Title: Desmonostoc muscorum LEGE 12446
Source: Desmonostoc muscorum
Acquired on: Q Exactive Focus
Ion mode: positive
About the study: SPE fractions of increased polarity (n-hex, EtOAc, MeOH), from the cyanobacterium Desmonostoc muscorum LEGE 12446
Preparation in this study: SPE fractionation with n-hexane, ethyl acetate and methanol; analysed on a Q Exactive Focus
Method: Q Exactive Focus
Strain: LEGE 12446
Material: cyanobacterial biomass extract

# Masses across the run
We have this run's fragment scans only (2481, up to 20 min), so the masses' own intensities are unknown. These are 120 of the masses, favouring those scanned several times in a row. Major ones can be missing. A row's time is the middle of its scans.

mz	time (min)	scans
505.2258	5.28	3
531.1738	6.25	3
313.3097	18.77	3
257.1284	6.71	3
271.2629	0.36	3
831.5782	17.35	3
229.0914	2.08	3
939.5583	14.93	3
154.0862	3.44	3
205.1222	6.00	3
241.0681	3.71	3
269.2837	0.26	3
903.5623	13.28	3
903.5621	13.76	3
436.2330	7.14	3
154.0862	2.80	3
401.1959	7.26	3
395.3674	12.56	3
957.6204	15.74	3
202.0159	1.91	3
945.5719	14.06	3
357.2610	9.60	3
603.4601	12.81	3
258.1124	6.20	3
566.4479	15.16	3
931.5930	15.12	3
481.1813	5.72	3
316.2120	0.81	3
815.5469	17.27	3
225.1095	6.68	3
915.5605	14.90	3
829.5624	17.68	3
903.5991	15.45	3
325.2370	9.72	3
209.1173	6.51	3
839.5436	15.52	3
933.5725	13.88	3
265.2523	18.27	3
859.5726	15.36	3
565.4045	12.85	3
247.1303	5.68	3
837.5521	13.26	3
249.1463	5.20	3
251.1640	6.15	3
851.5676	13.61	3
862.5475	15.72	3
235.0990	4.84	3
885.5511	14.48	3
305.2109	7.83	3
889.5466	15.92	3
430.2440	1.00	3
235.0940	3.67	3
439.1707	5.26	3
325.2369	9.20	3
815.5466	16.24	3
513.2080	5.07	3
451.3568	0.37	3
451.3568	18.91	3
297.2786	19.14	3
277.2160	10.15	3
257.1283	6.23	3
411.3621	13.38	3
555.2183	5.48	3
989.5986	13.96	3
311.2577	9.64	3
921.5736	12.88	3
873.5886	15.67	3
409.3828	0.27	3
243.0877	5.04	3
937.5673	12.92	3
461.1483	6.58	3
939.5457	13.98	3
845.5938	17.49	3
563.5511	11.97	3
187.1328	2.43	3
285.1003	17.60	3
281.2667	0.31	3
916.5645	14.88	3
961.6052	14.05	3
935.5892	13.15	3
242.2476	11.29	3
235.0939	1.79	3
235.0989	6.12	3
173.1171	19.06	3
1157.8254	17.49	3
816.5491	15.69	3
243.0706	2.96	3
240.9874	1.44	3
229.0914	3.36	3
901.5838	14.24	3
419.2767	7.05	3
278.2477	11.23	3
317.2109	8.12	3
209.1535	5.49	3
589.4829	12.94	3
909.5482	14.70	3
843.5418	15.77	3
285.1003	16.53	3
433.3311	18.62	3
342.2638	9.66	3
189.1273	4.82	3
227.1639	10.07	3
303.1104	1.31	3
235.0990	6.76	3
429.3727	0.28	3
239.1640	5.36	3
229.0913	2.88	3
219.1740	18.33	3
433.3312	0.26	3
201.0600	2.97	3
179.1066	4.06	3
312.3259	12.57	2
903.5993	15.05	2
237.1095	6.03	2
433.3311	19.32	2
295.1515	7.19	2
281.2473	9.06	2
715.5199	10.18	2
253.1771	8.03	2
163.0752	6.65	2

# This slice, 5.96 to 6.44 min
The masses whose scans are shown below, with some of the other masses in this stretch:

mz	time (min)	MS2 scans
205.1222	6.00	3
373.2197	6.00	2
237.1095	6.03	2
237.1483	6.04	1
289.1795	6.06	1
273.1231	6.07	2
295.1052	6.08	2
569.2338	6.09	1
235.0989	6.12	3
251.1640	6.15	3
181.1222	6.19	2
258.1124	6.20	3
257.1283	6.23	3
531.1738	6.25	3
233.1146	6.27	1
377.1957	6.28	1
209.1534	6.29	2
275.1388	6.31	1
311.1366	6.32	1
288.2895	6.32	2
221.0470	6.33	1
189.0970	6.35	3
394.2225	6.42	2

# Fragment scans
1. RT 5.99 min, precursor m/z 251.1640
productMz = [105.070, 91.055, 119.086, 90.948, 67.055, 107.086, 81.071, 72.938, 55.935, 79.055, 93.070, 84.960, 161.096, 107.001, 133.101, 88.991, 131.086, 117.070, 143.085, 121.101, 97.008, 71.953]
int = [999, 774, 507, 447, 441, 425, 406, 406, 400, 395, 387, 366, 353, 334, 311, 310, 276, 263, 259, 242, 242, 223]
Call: The ion is C15H23O3+. Estimated probability 1.00.
Chance of each structure for C15H22O3 [M+H]+:
  Carabrone, C=C1C(=O)OC2CC3(C)C(CCC(C)O)C3CC12: 14%
  isotrichodermol, CC1=CC2OC3C(O)CC(C)(C2(C)CC1)C31CO1: 4%
  not listed: 82%
Annotated peaks:
  67.055 = C5H7+
  79.055 = C6H7+
  81.071 = C6H9+
  91.055 = C7H7+
  93.070 = C7H9+
  105.070 = C8H9+
  107.086 = C8H11+
  117.070 = C9H9+
  119.086 = C9H11+
  121.101 = C9H13+
  131.086 = C10H11+
  133.101 = C10H13+

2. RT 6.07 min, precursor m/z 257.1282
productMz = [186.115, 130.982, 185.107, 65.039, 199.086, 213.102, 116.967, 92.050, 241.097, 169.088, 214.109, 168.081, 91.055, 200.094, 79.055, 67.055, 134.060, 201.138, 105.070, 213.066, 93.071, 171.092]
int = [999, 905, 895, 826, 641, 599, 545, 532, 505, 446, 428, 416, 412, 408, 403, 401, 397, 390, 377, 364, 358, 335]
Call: Small ions: 105.070 C8H9+, 93.071 C7H9+, 92.050 C6H6N+, 91.055 C7H7+, 79.055 C6H7+, 67.055 C5H7+, 65.039 C5H5+. Possible markers: 91.055 (benzyl or tropylium).

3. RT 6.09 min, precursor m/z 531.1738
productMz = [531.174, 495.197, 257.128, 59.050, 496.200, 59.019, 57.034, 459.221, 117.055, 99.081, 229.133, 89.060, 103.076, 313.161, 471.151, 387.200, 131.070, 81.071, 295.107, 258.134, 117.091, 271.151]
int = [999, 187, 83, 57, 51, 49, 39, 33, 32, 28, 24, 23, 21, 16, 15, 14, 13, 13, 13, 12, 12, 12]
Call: Small ions: 103.076 C5H11O2+, 99.081 C6H11O+, 89.060 C4H9O2+, 81.071 C6H9+.

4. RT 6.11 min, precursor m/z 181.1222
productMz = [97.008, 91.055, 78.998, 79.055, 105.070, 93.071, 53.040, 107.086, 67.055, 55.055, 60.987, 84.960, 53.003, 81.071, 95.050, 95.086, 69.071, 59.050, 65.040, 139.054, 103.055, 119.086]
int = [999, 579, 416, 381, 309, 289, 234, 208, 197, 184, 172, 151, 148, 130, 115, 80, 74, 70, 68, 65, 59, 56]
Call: C11H17O2+; most likely C11H16O2 as [M+H]+. No structure assigned. Estimated probability 0.73.
Chance of each structure for C11H16O2 [M+H]+:
  Dihydroactinidiolide, CC1(C)CCCC2(C)OC(=O)C=C12: 11%
  6,6,8-trimethyl-2-oxabicyclo[3.3.1]non-7-en-3-one, CC1=CC(C)(C)C2CC(=O)OC1C2: 3%
  5-methyl-6-[(1E,3E)-penta-1,3-dienyl]oxan-2-one, CC=CC=CC1OC(=O)CCC1C: 3%
  not listed: 83%
Annotated peaks:
  53.003 = C3HO+
  53.040 = C4H5+
  55.055 = C4H7+
  59.050 = C3H7O+
  65.040 = C5H5+
  67.055 = C5H7+
  69.071 = C5H9+
  79.055 = C6H7+
  81.071 = C6H9+
  91.055 = C7H7+
  93.071 = C7H9+
  95.050 = C6H7O+
  95.086 = C7H11+
  103.055 = C8H7+
  105.070 = C8H9+
  107.086 = C8H11+
  119.086 = C9H11+

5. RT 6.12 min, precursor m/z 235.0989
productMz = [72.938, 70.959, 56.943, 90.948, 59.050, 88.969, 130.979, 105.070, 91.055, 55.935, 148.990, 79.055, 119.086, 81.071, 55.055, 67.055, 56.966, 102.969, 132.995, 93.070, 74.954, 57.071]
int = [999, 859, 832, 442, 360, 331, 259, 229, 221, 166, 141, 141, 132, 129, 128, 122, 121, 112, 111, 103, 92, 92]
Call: Probably not a sample metabolite as such: iron adduct ion, FeC9H23O3+. Estimated probability 0.78.

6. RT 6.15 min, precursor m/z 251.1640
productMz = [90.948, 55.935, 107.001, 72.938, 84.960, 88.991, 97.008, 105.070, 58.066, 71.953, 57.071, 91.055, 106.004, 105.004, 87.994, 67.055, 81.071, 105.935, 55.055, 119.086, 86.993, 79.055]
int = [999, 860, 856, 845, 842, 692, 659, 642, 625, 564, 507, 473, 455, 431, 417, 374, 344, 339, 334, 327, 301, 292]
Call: C15H23O3+; most likely C15H22O3 as [M+H]+. No structure assigned. Much of the strong signal is not assigned to this ion.

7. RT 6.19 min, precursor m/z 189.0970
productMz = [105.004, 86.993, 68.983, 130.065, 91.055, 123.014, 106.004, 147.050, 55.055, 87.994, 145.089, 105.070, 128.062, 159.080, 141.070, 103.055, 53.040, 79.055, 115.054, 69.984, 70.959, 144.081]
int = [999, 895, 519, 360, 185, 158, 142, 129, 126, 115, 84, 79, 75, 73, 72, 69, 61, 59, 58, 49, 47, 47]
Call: Mass differences fit C3H6 to 147.050.

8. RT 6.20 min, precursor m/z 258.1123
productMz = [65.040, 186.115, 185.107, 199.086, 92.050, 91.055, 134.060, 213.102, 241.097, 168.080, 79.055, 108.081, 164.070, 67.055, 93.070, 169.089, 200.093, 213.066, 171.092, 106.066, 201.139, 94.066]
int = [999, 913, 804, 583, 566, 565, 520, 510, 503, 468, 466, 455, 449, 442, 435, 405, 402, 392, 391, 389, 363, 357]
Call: Small ions: 108.081 C7H10N+, 106.066 C7H8N+, 94.066 C6H8N+, 93.070 C7H9+, 92.050 C6H6N+, 91.055 C7H7+, 79.055 C6H7+, 67.055 C5H7+. Possible markers: 91.055 (benzyl or tropylium).

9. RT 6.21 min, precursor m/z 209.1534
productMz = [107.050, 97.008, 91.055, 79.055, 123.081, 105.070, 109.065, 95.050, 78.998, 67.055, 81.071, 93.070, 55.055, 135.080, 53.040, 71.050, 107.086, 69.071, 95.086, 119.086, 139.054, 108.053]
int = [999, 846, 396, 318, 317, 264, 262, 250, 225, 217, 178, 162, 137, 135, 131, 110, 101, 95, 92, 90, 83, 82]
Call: C13H21O2+; most likely C13H20O2 as [M+H]+. No structure assigned. Estimated probability 0.91.
Annotated peaks:
  53.040 = C4H5+
  55.055 = C4H7+
  67.055 = C5H7+
  69.071 = C5H9+
  71.050 = C4H7O+
  79.055 = C6H7+
  81.071 = C6H9+
  91.055 = C7H7+
  93.070 = C7H9+
  95.050 = C6H7O+
  95.086 = C7H11+
  105.070 = C8H9+
  107.050 = C7H7O+
  107.086 = C8H11+
  109.065 = C7H9O+
  119.086 = C9H11+
  123.081 = C8H11O+
  135.080 = C9H11O+

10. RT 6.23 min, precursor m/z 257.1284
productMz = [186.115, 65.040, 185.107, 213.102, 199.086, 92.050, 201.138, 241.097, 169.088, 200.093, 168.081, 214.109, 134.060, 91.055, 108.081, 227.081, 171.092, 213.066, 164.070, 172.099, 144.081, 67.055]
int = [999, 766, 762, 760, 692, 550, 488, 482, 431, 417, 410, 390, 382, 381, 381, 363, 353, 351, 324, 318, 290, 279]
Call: Small ions: 108.081 C7H10N+, 92.050 C6H6N+, 91.055 C7H7+, 67.055 C5H7+. Possible markers: 91.055 (benzyl or tropylium).

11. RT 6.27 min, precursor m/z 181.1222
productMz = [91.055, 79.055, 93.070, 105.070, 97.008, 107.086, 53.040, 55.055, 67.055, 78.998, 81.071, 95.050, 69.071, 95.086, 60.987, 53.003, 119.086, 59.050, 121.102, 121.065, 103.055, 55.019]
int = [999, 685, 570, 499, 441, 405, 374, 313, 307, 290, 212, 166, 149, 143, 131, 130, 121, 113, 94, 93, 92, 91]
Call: C11H17O2+; most likely C11H16O2 as [M+H]+. No structure assigned. Estimated probability 0.98.
Chance of each structure for C11H16O2 [M+H]+:
  Dihydroactinidiolide, CC1(C)CCCC2(C)OC(=O)C=C12: 13%
  5-methyl-6-[(1E,3E)-penta-1,3-dienyl]oxan-2-one, CC=CC=CC1OC(=O)CCC1C: 6%
  C=C(C)C1CC(=O)C2(C)OC2(C)C1: 5%
  6,6,8-trimethyl-2-oxabicyclo[3.3.1]non-7-en-3-one, CC1=CC(C)(C)C2CC(=O)OC1C2: 3%
  not listed: 73%
Annotated peaks:
  53.003 = C3HO+
  53.040 = C4H5+
  55.019 = C3H3O+
  55.055 = C4H7+
  59.050 = C3H7O+
  67.055 = C5H7+
  69.071 = C5H9+
  79.055 = C6H7+
  81.071 = C6H9+
  91.055 = C7H7+
  93.070 = C7H9+
  95.050 = C6H7O+
  95.086 = C7H11+
  103.055 = C8H7+
  105.070 = C8H9+
  107.086 = C8H11+
  119.086 = C9H11+
  121.065 = C8H9O+
  121.102 = C9H13+

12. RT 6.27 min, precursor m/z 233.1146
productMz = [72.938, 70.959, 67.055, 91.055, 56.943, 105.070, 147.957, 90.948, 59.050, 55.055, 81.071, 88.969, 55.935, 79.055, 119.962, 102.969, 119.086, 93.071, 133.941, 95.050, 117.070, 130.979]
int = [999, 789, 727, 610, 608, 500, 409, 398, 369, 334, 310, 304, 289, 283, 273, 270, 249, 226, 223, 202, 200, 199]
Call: Small ions: 105.070 C8H9+, 95.050 C6H7O+, 93.071 C7H9+, 91.055 C7H7+, 81.071 C6H9+, 79.055 C6H7+. Possible markers: 91.055 (benzyl or tropylium).

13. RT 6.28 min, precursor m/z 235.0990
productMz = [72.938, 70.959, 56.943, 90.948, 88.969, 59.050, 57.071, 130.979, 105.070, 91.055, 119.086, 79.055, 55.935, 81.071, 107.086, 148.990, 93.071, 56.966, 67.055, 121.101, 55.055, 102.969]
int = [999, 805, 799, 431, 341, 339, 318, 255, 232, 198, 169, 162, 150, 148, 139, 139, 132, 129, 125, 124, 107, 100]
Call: Probably not a sample metabolite as such: iron adduct ion, FeC9H23O3+. Estimated probability 0.78.

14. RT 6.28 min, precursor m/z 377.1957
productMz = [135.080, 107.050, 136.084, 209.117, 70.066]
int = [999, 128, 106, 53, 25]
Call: Level 2: Bisphenol A bis(2,3-dihydroxypropyl) ether | C21H28O6 | [M+H]+ | CC(C)(c1ccc(OCC(O)CO)cc1)c1ccc(OCC(O)CO)cc1.
Annotated peaks:
  107.050 = C7H7O+
  135.080 = C9H11O+

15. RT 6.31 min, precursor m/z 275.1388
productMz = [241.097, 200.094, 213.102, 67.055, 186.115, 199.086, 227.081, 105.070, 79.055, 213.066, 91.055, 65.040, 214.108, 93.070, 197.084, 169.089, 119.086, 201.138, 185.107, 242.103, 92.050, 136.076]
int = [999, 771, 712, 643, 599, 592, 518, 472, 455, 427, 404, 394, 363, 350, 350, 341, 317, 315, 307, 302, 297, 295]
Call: Tentative composition C15H19N2O3+.

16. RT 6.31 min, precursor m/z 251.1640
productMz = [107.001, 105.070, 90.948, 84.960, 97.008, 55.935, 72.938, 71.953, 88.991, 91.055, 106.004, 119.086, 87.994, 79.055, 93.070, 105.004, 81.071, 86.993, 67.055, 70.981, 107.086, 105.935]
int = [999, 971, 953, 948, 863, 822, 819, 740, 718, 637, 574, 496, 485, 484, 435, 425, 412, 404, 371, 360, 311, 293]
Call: C15H23O3+; most likely C15H22O3 as [M+H]+. No structure assigned. Much of the strong signal is not assigned to this ion.

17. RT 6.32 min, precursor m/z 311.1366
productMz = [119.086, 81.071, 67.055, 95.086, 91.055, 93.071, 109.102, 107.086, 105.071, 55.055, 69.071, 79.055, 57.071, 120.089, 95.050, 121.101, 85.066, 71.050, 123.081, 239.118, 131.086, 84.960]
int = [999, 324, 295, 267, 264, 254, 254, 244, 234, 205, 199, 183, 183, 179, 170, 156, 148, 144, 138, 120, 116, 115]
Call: Small ions: 123.081 C8H11O+, 119.086 C9H11+, 109.102 C8H13+, 107.086 C8H11+, 105.071 C8H9+, 95.086 C7H11+, 95.050 C6H7O+, 93.071 C7H9+, 91.055 C7H7+, 85.066 C5H9O+, 81.071 C6H9+, 79.055 C6H7+, 71.050 C4H7O+, 69.071 C5H9+. Possible markers: 91.055 (benzyl or tropylium).

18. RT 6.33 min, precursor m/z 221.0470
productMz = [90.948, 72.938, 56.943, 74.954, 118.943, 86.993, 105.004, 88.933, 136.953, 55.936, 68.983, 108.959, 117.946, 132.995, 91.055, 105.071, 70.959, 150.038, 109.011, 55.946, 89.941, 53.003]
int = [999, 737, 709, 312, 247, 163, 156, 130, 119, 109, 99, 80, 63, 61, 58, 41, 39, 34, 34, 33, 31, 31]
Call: Likely inorganic or metal-containing ion. Estimated probability 0.80.

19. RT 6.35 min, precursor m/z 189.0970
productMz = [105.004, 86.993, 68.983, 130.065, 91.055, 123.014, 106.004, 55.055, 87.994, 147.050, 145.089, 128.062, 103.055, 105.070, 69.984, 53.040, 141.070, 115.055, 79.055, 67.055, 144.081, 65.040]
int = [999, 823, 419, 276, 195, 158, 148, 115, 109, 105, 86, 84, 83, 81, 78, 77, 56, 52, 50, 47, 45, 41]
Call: Mass differences fit C3H6 to 147.050.

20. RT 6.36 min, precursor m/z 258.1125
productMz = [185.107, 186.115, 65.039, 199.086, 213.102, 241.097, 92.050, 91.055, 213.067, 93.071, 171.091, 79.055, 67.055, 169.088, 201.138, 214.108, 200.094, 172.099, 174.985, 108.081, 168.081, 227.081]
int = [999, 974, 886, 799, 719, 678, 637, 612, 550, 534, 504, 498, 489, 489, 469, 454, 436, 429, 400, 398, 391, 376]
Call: Small ions: 108.081 C7H10N+, 93.071 C7H9+, 92.050 C6H6N+, 91.055 C7H7+, 79.055 C6H7+, 65.039 C5H5+. Possible markers: 91.055 (benzyl or tropylium).

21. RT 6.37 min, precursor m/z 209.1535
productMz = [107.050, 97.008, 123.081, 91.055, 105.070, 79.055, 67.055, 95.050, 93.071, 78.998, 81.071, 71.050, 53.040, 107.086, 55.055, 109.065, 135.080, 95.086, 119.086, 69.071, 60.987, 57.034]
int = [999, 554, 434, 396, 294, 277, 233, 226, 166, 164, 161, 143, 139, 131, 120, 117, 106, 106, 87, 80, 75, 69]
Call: C13H21O2+; most likely C13H20O2 as [M+H]+. No structure assigned. Estimated probability 0.90.
Annotated peaks:
  53.040 = C4H5+
  55.055 = C4H7+
  57.034 = C3H5O+
  67.055 = C5H7+
  69.071 = C5H9+
  71.050 = C4H7O+
  79.055 = C6H7+
  81.071 = C6H9+
  91.055 = C7H7+
  93.071 = C7H9+
  95.050 = C6H7O+
  95.086 = C7H11+
  105.070 = C8H9+
  107.050 = C7H7O+
  107.086 = C8H11+
  109.065 = C7H9O+
  119.086 = C9H11+
  123.081 = C8H11O+
  135.080 = C9H11O+

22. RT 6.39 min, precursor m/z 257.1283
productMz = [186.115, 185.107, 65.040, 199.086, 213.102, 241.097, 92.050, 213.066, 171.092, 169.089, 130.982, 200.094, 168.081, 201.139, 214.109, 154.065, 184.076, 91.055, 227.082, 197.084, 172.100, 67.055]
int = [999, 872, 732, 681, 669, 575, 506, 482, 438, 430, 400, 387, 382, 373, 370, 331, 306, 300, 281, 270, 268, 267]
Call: Small ions: 92.050 C6H6N+, 91.055 C7H7+, 67.055 C5H7+. Possible markers: 91.055 (benzyl or tropylium).

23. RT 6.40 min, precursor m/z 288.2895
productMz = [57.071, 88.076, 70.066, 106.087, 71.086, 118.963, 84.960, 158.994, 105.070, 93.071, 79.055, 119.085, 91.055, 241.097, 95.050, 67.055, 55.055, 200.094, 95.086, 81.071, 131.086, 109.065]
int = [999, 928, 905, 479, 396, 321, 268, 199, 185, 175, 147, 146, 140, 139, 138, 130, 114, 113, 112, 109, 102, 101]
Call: The ion is C17H38NO2+. Estimated probability 1.00.
Annotated peaks:
  55.055 = C4H7+
  57.071 = C4H9+
  67.055 = C5H7+
  71.086 = C5H11+
  79.055 = C6H7+
  81.071 = C6H9+
  93.071 = C7H9+
  95.086 = C7H11+

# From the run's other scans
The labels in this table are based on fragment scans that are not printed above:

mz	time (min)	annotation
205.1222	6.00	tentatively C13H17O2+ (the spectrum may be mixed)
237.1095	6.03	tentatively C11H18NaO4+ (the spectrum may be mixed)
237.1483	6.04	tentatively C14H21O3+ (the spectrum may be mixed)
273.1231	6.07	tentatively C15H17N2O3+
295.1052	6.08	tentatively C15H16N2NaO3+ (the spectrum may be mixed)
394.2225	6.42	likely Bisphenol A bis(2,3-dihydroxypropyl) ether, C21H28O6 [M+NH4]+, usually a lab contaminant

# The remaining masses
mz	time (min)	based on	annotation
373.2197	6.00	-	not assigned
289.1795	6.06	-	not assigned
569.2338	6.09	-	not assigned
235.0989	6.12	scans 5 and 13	probably an iron adduct ion
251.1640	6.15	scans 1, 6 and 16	probably C15H22O3 [M+H]+ (the spectrum may be mixed)
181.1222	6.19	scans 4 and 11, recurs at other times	probably C11H16O2 [M+H]+ (perhaps background, or a peak's tail)
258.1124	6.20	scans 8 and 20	not assigned
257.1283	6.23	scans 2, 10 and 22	not assigned
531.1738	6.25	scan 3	not assigned
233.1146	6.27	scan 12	not assigned
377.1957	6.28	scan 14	putatively Bisphenol A bis(2,3-dihydroxypropyl) ether, C21H28O6 [M+H]+, usually a lab contaminant
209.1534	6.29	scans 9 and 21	probably C13H20O2 [M+H]+
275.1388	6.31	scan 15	tentatively C15H19N2O3+
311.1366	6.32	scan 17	not assigned
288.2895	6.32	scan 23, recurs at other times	C17H38NO2+ (perhaps background, or a peak's tail)
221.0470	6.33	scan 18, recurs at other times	probably an inorganic or metal-containing ion (perhaps background, or a peak's tail)
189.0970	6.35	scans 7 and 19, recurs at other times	not assigned (perhaps background, or a peak's tail)